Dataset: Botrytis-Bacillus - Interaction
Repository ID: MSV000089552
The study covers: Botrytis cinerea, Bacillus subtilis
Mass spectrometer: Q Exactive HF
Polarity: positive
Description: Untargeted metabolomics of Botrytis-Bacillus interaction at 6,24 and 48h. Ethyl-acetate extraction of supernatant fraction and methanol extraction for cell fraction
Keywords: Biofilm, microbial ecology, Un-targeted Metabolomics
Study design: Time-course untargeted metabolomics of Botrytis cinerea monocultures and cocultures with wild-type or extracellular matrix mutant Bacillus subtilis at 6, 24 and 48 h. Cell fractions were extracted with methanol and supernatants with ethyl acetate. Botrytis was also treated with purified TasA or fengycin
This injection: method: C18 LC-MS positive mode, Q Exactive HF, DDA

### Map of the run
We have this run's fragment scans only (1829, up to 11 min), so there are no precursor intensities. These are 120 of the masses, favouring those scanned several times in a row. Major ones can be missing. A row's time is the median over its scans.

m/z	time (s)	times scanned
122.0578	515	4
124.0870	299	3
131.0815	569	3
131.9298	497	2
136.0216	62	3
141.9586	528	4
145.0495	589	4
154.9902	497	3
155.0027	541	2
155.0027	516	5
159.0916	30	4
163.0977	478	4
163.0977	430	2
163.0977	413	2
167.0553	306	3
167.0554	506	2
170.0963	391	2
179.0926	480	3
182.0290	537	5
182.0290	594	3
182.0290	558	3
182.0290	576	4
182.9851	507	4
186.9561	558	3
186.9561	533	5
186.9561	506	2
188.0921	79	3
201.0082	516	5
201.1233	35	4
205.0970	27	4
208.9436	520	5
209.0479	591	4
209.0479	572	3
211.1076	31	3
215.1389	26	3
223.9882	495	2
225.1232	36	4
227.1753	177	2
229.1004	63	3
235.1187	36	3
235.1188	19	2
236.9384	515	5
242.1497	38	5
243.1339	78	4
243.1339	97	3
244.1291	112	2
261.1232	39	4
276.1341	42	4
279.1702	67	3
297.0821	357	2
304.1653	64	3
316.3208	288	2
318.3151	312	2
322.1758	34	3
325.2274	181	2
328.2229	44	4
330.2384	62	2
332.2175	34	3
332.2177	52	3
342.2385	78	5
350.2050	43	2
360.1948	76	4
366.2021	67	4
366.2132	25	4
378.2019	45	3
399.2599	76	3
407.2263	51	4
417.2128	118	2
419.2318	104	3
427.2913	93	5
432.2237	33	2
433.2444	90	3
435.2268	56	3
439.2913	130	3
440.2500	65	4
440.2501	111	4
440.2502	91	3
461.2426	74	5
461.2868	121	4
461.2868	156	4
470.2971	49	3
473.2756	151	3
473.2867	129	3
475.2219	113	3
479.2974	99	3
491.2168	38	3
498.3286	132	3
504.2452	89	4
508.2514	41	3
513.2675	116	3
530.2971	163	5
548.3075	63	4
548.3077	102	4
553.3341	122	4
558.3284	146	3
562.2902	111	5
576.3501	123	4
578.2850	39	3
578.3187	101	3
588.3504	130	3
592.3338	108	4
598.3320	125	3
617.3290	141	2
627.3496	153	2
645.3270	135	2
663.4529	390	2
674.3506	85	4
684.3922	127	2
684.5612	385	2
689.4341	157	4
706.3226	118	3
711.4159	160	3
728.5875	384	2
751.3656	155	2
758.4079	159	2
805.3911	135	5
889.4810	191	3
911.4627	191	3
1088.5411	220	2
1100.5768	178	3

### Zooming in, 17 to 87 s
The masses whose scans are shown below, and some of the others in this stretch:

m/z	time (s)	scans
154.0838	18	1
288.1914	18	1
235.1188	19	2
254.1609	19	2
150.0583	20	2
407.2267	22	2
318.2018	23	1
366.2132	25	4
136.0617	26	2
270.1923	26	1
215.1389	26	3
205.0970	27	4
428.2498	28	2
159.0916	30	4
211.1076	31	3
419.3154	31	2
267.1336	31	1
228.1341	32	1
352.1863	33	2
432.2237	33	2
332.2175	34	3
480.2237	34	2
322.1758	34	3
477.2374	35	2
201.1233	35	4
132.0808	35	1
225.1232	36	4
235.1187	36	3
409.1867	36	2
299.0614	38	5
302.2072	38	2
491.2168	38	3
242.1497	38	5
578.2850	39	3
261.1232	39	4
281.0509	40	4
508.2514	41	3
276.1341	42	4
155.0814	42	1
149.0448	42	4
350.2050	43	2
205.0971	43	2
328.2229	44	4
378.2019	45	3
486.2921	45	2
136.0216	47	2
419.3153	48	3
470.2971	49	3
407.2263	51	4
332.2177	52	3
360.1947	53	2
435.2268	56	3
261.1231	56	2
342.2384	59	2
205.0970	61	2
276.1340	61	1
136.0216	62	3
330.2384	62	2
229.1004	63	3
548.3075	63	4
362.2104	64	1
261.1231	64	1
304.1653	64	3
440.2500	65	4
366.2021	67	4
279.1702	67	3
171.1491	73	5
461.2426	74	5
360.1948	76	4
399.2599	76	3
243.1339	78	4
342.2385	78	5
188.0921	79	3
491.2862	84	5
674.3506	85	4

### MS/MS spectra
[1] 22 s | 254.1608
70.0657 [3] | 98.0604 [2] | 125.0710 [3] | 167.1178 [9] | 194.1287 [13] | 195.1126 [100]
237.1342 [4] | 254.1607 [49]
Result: [M+H]+ of C11H19N5O2; a weak lead is Verpacamide A, NC(N)=NCCCC1NC(=O)C2CCCN2C1=O or something close to it. Class: Carboxylic acids and derivatives.
Peak assignments:
167.1178 C9H15N2O+
194.1287 C10H16N3O+
195.1126 C10H15N2O2+
237.1342 C11H17N4O2+
254.1607 C11H20N5O2+ precursor

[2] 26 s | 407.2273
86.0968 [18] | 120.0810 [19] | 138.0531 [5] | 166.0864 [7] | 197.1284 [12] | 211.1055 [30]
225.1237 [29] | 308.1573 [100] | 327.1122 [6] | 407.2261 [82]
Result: Best ion formula, uncertain: C18H32N4NaO5+. A better scan would help confirm this.
Chance of each structure for C18H32N4O5 [M+Na]+:
CCC(C)C(N)C(=O)NCC(=O)N1CCCC1C(=O)NC(C(=O)O)C(C)C (in silico) 7%
CC(C)CC(N)C(=O)NCC(=O)N1CCCC1C(=O)NC(C(=O)O)C(C)C (in silico) 6%
something else 87%
Peak assignments:
86.0968 C5H12N+
120.0810 C8H10N+
138.0531 C5H9NNaO2+
166.0864 C9H12NO2+
197.1284 C10H17N2O2+
211.1055 C8H16N2NaO3+
225.1237 C11H17N2O3+
407.2261 C18H32N4NaO5+ precursor

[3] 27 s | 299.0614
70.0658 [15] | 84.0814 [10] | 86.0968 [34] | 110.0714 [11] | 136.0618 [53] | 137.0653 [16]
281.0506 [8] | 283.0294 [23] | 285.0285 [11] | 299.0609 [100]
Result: Losses from the precursor: H2O to 281.0506. Small ions: 136.0618 C5H6N5+, 110.0714 C5H8N3+, 86.0968 C5H12N+. Commonly read as 136.0618 (protonated adenine), 110.0714 (histidine immonium), 86.0968 (leucine or isoleucine immonium), though other structures fit. Formula: undetermined. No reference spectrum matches.

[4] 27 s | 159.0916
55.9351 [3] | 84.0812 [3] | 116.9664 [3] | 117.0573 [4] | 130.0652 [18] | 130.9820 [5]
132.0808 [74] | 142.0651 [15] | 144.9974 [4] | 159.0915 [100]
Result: Ion C10H11N2+, likely [M+H]+ of C10H10N2; structure open.
Chance of each structure for C10H10N2 [M+H]+:
1,2,3,4-tetrahydropyrrolo[2,3-b]indole, c1ccc2c3c([nH]c2c1)NCC3 15%
something else 85%
Peak assignments:
130.0652 C9H8N+
132.0808 C9H10N+
142.0651 C10H8N+
159.0915 C10H11N2+ precursor

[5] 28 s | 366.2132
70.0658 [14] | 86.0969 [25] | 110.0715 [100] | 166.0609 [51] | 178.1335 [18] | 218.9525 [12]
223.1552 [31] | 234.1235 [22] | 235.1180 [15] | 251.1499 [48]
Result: [M+H]+ of C17H27N5O4; a weak lead is CC(C)CC(N)C(=O)NC(Cc1cnc[nH]1)C(=O)N1CCCC1C(=O)O or something close to it.
Chance of each structure for C17H27N5O4 [M+H]+:
CC(C)CC(N)C(=O)NC(Cc1cnc[nH]1)C(=O)N1CCCC1C(=O)O 39%
CCC(C)C(N)C(=O)NC(Cc1cnc[nH]1)C(=O)N1CCCC1C(=O)O 17%
something else 44%
Peak assignments:
70.0658 C4H8N+
86.0969 C5H12N+
110.0715 C5H8N3+
166.0609 C7H8N3O2+
178.1335 C10H16N3+
223.1552 C11H19N4O+
234.1235 C12H16N3O2+
251.1499 C12H19N4O2+

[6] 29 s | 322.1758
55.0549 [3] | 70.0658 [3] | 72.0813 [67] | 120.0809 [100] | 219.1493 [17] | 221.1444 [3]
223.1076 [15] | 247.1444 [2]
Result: [M+H]+ of C16H23N3O4; probably Val-Phe-Gly, CC(C)C(N)C(=O)NC(Cc1ccccc1)C(=O)NCC(=O)O or a near isomer.
Peak assignments:
72.0813 C4H10N+
120.0809 C8H10N+
219.1493 C13H19N2O+
223.1076 C11H15N2O3+

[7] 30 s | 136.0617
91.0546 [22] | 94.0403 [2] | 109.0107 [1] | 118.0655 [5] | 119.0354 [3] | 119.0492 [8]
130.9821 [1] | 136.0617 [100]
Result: Ion formula C5H6N5+; adduct and structure open.

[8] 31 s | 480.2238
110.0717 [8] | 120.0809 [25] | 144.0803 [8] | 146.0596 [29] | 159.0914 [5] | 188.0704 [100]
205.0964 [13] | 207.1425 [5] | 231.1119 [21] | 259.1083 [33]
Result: [M+H]+ of C25H29N5O5; a weak lead is NC(=O)CCC(N)C(=O)NC(Cc1ccccc1)C(=O)NC(Cc1c[nH]c2ccccc12)C(=O)O or something close to it.
Chance of each structure:
NC(=O)CCC(N)C(=O)NC(Cc1ccccc1)C(=O)NC(Cc1c[nH]c2ccccc12)C(=O)O as [M+H]+ 41%
O=C(CCC1NC(=O)C(Cc2ccccc2)NC1=O)NC(Cc1c[nH]c2ccccc12)C(=O)O as [M+NH4]+ 6%
something else 53%
Peak assignments:
110.0717 C5H8N3+
120.0809 C8H10N+
144.0803 C10H10N+
146.0596 C9H8NO+
159.0914 C10H11N2+
188.0704 C11H10NO2+
205.0964 C9H11N5O+•
231.1119 C11H13N5O+•
259.1083 C14H15N2O3+

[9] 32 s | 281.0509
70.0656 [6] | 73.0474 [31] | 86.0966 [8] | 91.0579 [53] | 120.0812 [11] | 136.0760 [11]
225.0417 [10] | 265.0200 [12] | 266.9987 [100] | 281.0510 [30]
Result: Likely siloxane background ion.

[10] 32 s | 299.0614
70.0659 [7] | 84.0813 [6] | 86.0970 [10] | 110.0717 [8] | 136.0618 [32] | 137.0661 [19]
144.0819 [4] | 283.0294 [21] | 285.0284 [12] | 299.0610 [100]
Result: Small ions: 136.0618 C5H6N5+, 110.0717 C5H8N3+, 86.0970 C5H12N+, 84.0813 C5H10N+. Commonly read as 136.0618 (protonated adenine), 110.0717 (histidine immonium), 86.0970 (leucine or isoleucine immonium), though other structures fit. Formula: undetermined. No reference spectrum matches.

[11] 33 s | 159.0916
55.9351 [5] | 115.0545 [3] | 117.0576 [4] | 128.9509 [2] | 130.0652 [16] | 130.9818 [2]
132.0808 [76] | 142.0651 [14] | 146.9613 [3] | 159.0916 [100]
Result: Ion C10H11N2+, likely [M+H]+ of C10H10N2; structure open.
Chance of each structure for C10H10N2 [M+H]+:
1,2,3,4-tetrahydropyrrolo[2,3-b]indole, c1ccc2c3c([nH]c2c1)NCC3 15%
something else 85%
Peak assignments:
115.0545 C9H7+
130.0652 C9H8N+
132.0808 C9H10N+
142.0651 C10H8N+
159.0916 C10H11N2+ precursor

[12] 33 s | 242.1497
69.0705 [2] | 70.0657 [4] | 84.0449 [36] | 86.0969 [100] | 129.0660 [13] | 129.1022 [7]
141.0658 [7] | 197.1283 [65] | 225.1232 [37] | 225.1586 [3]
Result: [M+H]+ of C11H19N3O3; a weak lead is CC(C)CC1NC(=O)C(CCC(N)=O)NC1=O or something close to it.
Peak assignments:
84.0449 C4H6NO+
86.0969 C5H12N+
129.0660 C5H9N2O2+
129.1022 C6H13N2O+
141.0658 C6H9N2O2+
197.1283 C10H17N2O2+
225.1232 C11H17N2O3+

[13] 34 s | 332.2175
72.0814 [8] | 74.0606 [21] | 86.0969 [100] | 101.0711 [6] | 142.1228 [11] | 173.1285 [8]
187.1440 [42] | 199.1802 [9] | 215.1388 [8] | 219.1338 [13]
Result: [M+H]+ of C15H29N3O5; a weak lead is Ile-Thr-Val, CCC(C)C(N)C(=O)NC(C(=O)NC(C(=O)O)C(C)C)C(C)O or something close to it.
Chance of each structure for C15H29N3O5 [M+H]+:
Ile-Thr-Val, CCC(C)C(N)C(=O)NC(C(=O)NC(C(=O)O)C(C)C)C(C)O 41%
Leu-Thr-Val, CC(C)CC(N)C(=O)NC(C(=O)NC(C(=O)O)C(C)C)C(C)O 7%
something else 52%
Peak assignments:
72.0814 C4H10N+
74.0606 C3H8NO+
86.0969 C5H12N+
101.0711 C4H9N2O+
142.1228 C8H16NO+
173.1285 C8H17N2O2+
187.1440 C9H19N2O2+
199.1802 C11H23N2O+
215.1388 C10H19N2O3+
219.1338 C9H19N2O4+

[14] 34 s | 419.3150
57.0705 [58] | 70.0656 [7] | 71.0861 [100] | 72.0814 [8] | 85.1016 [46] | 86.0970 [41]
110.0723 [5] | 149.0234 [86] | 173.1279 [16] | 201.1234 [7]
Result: Small ions: 86.0970 C5H12N+, 85.1016 C6H13+, 71.0861 C5H11+, 70.0656 C4H8N+. Commonly read as 86.0970 (leucine or isoleucine immonium), though other structures fit. Formula: undetermined. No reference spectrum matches.

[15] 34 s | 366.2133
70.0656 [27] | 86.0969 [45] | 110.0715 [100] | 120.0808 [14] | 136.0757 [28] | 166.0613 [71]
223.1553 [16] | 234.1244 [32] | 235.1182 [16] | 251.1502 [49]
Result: [M+H]+ of C17H27N5O4; a weak lead is CC(C)CC(N)C(=O)NC(Cc1cnc[nH]1)C(=O)N1CCCC1C(=O)O or something close to it.
Chance of each structure for C17H27N5O4 [M+H]+:
CC(C)CC(N)C(=O)NC(Cc1cnc[nH]1)C(=O)N1CCCC1C(=O)O 39%
CCC(C)C(N)C(=O)NC(Cc1cnc[nH]1)C(=O)N1CCCC1C(=O)O 17%
something else 44%
Peak assignments:
70.0656 C4H8N+
86.0969 C5H12N+
110.0715 C5H8N3+
120.0808 C8H10N+
136.0757 C8H10NO+
166.0613 C7H8N3O2+
223.1553 C11H19N4O+
234.1244 C12H16N3O2+
251.1502 C12H19N4O2+

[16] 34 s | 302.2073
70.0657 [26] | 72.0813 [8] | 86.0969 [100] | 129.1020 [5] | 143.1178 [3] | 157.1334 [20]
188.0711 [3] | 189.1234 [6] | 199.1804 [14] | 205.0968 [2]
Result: [M+H]+ of C14H27N3O4; a weak lead is Ala-Ile-Val, CCC(C)C(NC(=O)C(C)N)C(=O)NC(C(=O)O)C(C)C or something close to it.
Peak assignments:
70.0657 C4H8N+
72.0813 C4H10N+
86.0969 C5H12N+
129.1020 C6H13N2O+
157.1334 C8H17N2O+
189.1234 C8H17N2O3+
199.1804 C11H23N2O+

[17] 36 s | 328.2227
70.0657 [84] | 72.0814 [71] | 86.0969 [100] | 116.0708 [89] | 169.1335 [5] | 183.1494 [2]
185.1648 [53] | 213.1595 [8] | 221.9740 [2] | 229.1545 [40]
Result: Ion C16H30N3O4+, likely [M+H]+ of C16H29N3O4; structure open.
Chance of each structure for C16H29N3O4 [M+H]+:
Ile-Val-Pro, CCC(C)C(N)C(=O)NC(C(=O)N1CCCC1C(=O)O)C(C)C 14%
Leu-Val-Pro, CC(C)CC(N)C(=O)NC(C(=O)N1CCCC1C(=O)O)C(C)C 6%
Val-Ile-Pro, CCC(C)C(NC(=O)C(N)C(C)C)C(=O)N1CCCC1C(=O)O 6%
something else 74%
Peak assignments:
70.0657 C4H8N+
72.0814 C4H10N+
86.0969 C5H12N+
116.0708 C5H10NO2+
169.1335 C9H17N2O+
185.1648 C10H21N2O+
213.1595 C11H21N2O2+
229.1545 C11H21N2O3+

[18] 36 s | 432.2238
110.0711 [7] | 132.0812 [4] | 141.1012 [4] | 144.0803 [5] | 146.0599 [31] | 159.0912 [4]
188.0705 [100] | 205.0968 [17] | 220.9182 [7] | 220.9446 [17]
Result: [M+H]+ of C21H29N5O5; a weak lead is CC(C)CC(NC(=O)C(N)CC(N)=O)C(=O)NC(Cc1c[nH]c2ccccc12)C(=O)O or something close to it. Class: Polypeptides.
Chance of each structure for C21H29N5O5 [M+H]+:
CC(C)CC(NC(=O)C(N)CC(N)=O)C(=O)NC(Cc1c[nH]c2ccccc12)C(=O)O 22%
CCC(C)C(NC(=O)C(N)CC(N)=O)C(=O)NC(Cc1c[nH]c2ccccc12)C(=O)O 7%
something else 71%
Peak assignments:
110.0711 C5H8N3+
132.0812 C9H10N+
144.0803 C10H10N+
146.0599 C9H8NO+
159.0912 C10H11N2+
188.0705 C11H10NO2+
205.0968 C11H13N2O2+

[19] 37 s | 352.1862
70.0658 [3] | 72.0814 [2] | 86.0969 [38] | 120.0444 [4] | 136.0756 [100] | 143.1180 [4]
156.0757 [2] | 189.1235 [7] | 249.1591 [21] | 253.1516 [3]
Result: [M+H]+ of C17H25N3O5; a weak lead is Tyr-Leu-Gly, CC(C)CC(NC(=O)C(N)Cc1ccc(O)cc1)C(=O)NCC(=O)O or something close to it.
Chance of each structure for C17H25N3O5 [M+H]+:
Tyr-Leu-Gly, CC(C)CC(NC(=O)C(N)Cc1ccc(O)cc1)C(=O)NCC(=O)O 40%
Tyr-Ile-Gly, CCC(C)C(NC(=O)C(N)Cc1ccc(O)cc1)C(=O)NCC(=O)O 11%
something else 49%
Peak assignments:
86.0969 C5H12N+
120.0444 C7H6NO+
136.0756 C8H10NO+
189.1235 C8H17N2O3+
249.1591 C14H21N2O2+

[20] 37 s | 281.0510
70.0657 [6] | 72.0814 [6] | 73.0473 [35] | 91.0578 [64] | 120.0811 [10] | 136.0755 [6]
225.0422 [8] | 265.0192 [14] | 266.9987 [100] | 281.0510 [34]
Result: Likely siloxane background ion.

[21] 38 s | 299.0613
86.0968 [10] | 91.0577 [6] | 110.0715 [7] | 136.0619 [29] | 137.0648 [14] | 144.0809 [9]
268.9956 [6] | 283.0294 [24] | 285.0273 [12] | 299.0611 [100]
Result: Small ions: 144.0809 C10H10N+, 136.0619 C5H6N5+, 110.0715 C5H8N3+, 86.0968 C5H12N+. Commonly read as 136.0619 (protonated adenine), 110.0715 (histidine immonium), 86.0968 (leucine or isoleucine immonium), though other structures fit. Formula: undetermined. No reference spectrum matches.

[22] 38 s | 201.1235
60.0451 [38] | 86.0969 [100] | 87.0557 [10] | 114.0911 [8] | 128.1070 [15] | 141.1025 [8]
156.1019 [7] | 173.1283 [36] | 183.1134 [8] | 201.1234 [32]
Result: Ion C9H17N2O3+, likely [M+H]+ of C9H16N2O3; structure open.
Peak assignments:
60.0451 C2H6NO+
86.0969 C5H12N+
87.0557 C3H7N2O+
114.0911 C6H12NO+
128.1070 C7H14NO+
141.1025 C7H13N2O+
156.1019 C8H14NO2+
173.1283 C8H17N2O2+
183.1134 C9H15N2O2+
201.1234 C9H17N2O3+ precursor

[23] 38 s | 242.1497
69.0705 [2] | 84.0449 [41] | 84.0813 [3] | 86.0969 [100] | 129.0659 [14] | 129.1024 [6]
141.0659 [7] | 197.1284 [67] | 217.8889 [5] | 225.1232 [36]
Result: [M+H]+ of C11H19N3O3; a weak lead is CC(C)CC1NC(=O)C(CCC(N)=O)NC1=O or something close to it.
Peak assignments:
84.0449 C4H6NO+
86.0969 C5H12N+
129.0659 C5H9N2O2+
129.1024 C6H13N2O+
141.0659 C6H9N2O2+
197.1284 C10H17N2O2+
225.1232 C11H17N2O3+

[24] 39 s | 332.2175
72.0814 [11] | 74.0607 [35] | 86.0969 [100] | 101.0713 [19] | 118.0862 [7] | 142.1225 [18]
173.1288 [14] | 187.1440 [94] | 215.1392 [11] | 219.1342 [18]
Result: [M+H]+ of C15H29N3O5; a weak lead is Ile-Thr-Val, CCC(C)C(N)C(=O)NC(C(=O)NC(C(=O)O)C(C)C)C(C)O or something close to it.
Chance of each structure for C15H29N3O5 [M+H]+:
Ile-Thr-Val, CCC(C)C(N)C(=O)NC(C(=O)NC(C(=O)O)C(C)C)C(C)O 41%
Leu-Thr-Val, CC(C)CC(N)C(=O)NC(C(=O)NC(C(=O)O)C(C)C)C(C)O 7%
something else 52%
Peak assignments:
72.0814 C4H10N+
74.0607 C3H8NO+
86.0969 C5H12N+
101.0713 C4H9N2O+
118.0862 C5H12NO2+
142.1225 C8H16NO+
173.1288 C8H17N2O2+
187.1440 C9H19N2O2+
215.1392 C10H19N2O3+
219.1342 C9H19N2O4+

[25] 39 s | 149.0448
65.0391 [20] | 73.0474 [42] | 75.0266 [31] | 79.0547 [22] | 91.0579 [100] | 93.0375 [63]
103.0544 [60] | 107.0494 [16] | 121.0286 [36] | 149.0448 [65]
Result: Small ions: 79.0547 C6H7+. Formula: undetermined. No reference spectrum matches.

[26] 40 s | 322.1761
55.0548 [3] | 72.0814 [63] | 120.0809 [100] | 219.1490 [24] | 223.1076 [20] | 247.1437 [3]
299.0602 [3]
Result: [M+H]+ of C16H23N3O4; probably Val-Phe-Gly, CC(C)C(N)C(=O)NC(Cc1ccccc1)C(=O)NCC(=O)O or a near isomer.
Peak assignments:
72.0814 C4H10N+
120.0809 C8H10N+
219.1490 C13H19N2O+
223.1076 C11H15N2O3+

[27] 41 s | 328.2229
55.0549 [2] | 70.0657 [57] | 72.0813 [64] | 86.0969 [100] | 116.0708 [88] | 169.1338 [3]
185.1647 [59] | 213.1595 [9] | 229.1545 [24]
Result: Ion C16H30N3O4+, likely [M+H]+ of C16H29N3O4; structure open. Class: Carboxylic acids and derivatives.
Chance of each structure for C16H29N3O4 [M+H]+:
Ile-Val-Pro, CCC(C)C(N)C(=O)NC(C(=O)N1CCCC1C(=O)O)C(C)C 10%
Val-Ile-Pro, CCC(C)C(NC(=O)C(N)C(C)C)C(=O)N1CCCC1C(=O)O 8%
Leu-Val-Pro, CC(C)CC(N)C(=O)NC(C(=O)N1CCCC1C(=O)O)C(C)C 6%
Val-Leu-Pro, CC(C)CC(NC(=O)C(N)C(C)C)C(=O)N1CCCC1C(=O)O 4%
something else 72%
Peak assignments:
70.0657 C4H8N+
72.0813 C4H10N+
86.0969 C5H12N+
116.0708 C5H10NO2+
185.1647 C10H21N2O+
213.1595 C11H21N2O2+
229.1545 C11H21N2O3+

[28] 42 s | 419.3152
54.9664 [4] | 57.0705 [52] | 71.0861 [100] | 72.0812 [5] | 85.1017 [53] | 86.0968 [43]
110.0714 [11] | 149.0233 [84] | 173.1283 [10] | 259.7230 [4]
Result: Small ions: 173.1283 C8H17N2O2+, 110.0714 C5H8N3+, 86.0968 C5H12N+, 85.1017 C6H13+, 72.0812 C4H10N+, 71.0861 C5H11+. Commonly read as 86.0968 (leucine or isoleucine immonium), though other structures fit. Formula: undetermined. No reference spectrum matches.

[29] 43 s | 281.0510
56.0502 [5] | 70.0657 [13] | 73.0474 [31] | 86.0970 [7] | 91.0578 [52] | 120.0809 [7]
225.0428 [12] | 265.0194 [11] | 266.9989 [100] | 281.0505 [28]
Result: Likely siloxane background ion.

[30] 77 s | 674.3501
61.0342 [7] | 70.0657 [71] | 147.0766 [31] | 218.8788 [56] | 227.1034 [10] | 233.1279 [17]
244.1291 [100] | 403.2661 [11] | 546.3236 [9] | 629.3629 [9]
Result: Ion C32H48N7O9+, likely [M+H]+ of C32H47N7O9; structure open.
Chance of each structure for C32H47N7O9 [M+H]+:
CC(N)C(=O)NC(C(=O)N1CCCC1C(=O)NC(Cc1ccc(O)cc1)C(=O)N1CCCC1C(=O)NC(CCC(N)=O)C(=O)O)C(C)C 15%
something else 85%
Peak assignments:
70.0657 C4H8N+
147.0766 C5H11N2O3+
233.1279 C13H17N2O2+
244.1291 C10H18N3O4+
403.2661 C17H35N6O5+

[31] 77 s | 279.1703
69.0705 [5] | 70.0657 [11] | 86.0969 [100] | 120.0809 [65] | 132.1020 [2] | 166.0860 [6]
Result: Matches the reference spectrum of H-Leu-Phe-OH. Formula C15H22N2O3, ion [M+H]+, structure CC(C)CC(N)C(=O)NC(Cc1ccccc1)C(=O)O. Isomers are not excluded.
Peak assignments:
69.0705 C5H9+
70.0657 C4H8N+
86.0969 C5H12N+
120.0809 C8H10N+
132.1020 C6H14NO2+
166.0860 C9H12NO2+

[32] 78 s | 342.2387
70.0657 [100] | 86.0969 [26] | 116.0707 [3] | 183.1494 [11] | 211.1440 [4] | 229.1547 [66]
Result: Putatively diprotin A (C17H31N3O4, [M+H]+): CCC(C)C(N)C(=O)N1CCCC1C(=O)NC(C(=O)O)C(C)CC Stereochemistry is not determined.
Peak assignments:
70.0657 C4H8N+
86.0969 C5H12N+
116.0707 C5H10NO2+
183.1494 C10H19N2O+
211.1440 C11H19N2O2+
229.1547 C11H21N2O3+

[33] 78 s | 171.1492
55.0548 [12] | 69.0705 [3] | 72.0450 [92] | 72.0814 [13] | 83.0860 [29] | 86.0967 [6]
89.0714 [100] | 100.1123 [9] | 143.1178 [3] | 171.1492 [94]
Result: Ion C9H19N2O+, likely [M+H]+ of C9H18N2O; structure open.
Chance of each structure for C9H18N2O [M+H]+:
3-Cyclohexyl-1,1-dimethylurea, CN(C)C(=O)NC1CCCCC1 38%
something else 62%
Peak assignments:
55.0548 C4H7+
72.0450 C3H6NO+
72.0814 C4H10N+
83.0860 C6H11+
86.0967 C5H12N+
89.0714 C3H9N2O+
100.1123 C6H14N+
171.1492 C9H19N2O+ precursor

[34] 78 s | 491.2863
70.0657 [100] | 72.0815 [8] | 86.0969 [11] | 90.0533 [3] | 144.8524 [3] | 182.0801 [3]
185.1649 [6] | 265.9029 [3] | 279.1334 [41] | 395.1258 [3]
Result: Ion C25H39N4O6+, likely [M+H]+ of C25H38N4O6; structure open.
Chance of each structure for C25H38N4O6 [M+H]+:
CC(C)CC(NC(=O)C(N)C(C)C)C(=O)N1CCCC1C(=O)NC(Cc1ccc(O)cc1)C(=O)O (in silico) 7%
CCC(C)C(NC(=O)C(N)C(C)C)C(=O)N1CCCC1C(=O)NC(Cc1ccc(O)cc1)C(=O)O (in silico) 5%
something else 88%
Peak assignments:
70.0657 C4H8N+
72.0815 C4H10N+
86.0969 C5H12N+
185.1649 C10H21N2O+
279.1334 C14H19N2O4+

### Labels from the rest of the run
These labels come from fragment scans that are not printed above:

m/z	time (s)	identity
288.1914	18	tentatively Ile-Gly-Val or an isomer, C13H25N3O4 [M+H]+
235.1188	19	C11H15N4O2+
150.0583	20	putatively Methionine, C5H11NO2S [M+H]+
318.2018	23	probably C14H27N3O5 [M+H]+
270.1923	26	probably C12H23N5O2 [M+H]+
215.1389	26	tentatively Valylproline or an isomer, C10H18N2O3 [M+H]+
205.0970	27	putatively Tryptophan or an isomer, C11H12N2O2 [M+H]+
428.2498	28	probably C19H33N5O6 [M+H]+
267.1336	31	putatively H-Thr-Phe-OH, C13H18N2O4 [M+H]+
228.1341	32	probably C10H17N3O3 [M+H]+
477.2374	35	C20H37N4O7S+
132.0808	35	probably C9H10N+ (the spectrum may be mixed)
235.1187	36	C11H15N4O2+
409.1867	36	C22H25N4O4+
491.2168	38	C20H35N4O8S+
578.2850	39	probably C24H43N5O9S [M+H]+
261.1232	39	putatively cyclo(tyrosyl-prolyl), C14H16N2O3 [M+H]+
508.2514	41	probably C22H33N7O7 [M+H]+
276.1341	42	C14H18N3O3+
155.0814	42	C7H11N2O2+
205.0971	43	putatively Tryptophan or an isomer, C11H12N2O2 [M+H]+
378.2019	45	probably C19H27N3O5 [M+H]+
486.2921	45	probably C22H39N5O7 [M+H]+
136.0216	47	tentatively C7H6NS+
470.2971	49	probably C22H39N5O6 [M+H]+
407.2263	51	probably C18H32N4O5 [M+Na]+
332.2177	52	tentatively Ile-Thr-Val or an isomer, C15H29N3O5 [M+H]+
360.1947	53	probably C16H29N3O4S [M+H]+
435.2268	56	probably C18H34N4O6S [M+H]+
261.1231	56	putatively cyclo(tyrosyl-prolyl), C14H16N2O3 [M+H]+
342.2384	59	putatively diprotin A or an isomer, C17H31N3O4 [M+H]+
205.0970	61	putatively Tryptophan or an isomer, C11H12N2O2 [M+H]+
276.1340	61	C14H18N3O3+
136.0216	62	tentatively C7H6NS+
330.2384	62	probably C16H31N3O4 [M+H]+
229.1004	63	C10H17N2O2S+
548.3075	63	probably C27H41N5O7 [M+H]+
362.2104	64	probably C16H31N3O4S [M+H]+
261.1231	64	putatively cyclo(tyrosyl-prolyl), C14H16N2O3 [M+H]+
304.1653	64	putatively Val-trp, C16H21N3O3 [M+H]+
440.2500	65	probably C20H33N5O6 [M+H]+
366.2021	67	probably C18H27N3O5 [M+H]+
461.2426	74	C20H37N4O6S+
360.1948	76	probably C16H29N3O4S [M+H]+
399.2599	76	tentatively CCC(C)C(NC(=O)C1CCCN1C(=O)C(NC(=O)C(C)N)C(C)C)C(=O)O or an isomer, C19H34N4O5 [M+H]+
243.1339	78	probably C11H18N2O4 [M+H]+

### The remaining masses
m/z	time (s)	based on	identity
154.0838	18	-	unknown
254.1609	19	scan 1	tentatively Verpacamide A or an isomer, C11H19N5O2 [M+H]+
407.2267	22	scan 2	tentatively C18H32N4NaO5+
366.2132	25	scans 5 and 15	tentatively CC(C)CC(N)C(=O)NC(Cc1cnc[nH]1)C(=O)N1CCCC1C(=O)O or an isomer, C17H27N5O4 [M+H]+
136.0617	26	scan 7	probably C5H6N5+
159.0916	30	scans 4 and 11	probably C10H10N2 [M+H]+
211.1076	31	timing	probably [M+H-NH3]+ of the molecule that gives 228.1341 (C10H17N3O3)
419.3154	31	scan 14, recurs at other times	unknown (perhaps background, or a peak's tail)
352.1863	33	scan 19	tentatively Tyr-Leu-Gly or an isomer, C17H25N3O5 [M+H]+
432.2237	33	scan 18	tentatively CC(C)CC(NC(=O)C(N)CC(N)=O)C(=O)NC(Cc1c[nH]c2ccccc12)C(=O)O or an isomer, C21H29N5O5 [M+H]+
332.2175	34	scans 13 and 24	tentatively Ile-Thr-Val or an isomer, C15H29N3O5 [M+H]+
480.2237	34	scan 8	tentatively NC(=O)CCC(N)C(=O)NC(Cc1ccccc1)C(=O)NC(Cc1c[nH]c2ccccc12)C(=O)O or an isomer, C25H29N5O5 [M+H]+
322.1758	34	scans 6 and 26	likely Val-Phe-Gly or an isomer, C16H23N3O4 [M+H]+
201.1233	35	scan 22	probably C9H16N2O3 [M+H]+
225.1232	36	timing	probably [M+H-NH3]+ of the molecule that gives 242.1497 (tentatively CC(C)CC1NC(=O)C(CCC(N)=O)NC1=O or an isomer)
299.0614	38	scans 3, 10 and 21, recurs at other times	unknown (perhaps background, or a peak's tail)
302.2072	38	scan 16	tentatively Ala-Ile-Val or an isomer, C14H27N3O4 [M+H]+
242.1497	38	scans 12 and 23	tentatively CC(C)CC1NC(=O)C(CCC(N)=O)NC1=O or an isomer, C11H19N3O3 [M+H]+
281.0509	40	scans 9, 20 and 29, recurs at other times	probably a siloxane background ion (perhaps background, or a peak's tail)
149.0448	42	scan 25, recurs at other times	unknown (perhaps background, or a peak's tail)
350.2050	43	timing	probably [M+Na]+ of the molecule that gives 328.2229 (C16H29N3O4)
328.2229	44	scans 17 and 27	probably C16H29N3O4 [M+H]+
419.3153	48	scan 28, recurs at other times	unknown (perhaps background, or a peak's tail)
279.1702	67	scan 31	putatively H-Leu-Phe-OH or an isomer, C15H22N2O3 [M+H]+
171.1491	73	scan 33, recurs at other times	probably C9H18N2O [M+H]+ (perhaps background, or a peak's tail)
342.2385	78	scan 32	putatively diprotin A or an isomer, C17H31N3O4 [M+H]+
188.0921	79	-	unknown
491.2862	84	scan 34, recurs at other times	probably C25H38N4O6 [M+H]+ (perhaps background, or a peak's tail)
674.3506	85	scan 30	probably C32H47N7O9 [M+H]+

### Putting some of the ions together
- At 32 s, 2 masses probably come from one molecule, C10H17N3O3: 228.1341 [M+H]+ and 211.1076 [M+H-NH3]+.
- At 38 s, 2 masses probably come from one molecule, tentatively CC(C)CC1NC(=O)C(CCC(N)=O)NC1=O or an isomer (C11H19N3O3): 242.1497 [M+H]+ and 225.1232 [M+H-NH3]+.
- At 44 s, 2 masses probably come from one molecule, C16H29N3O4: 328.2229 [M+H]+ and 350.2050 [M+Na]+.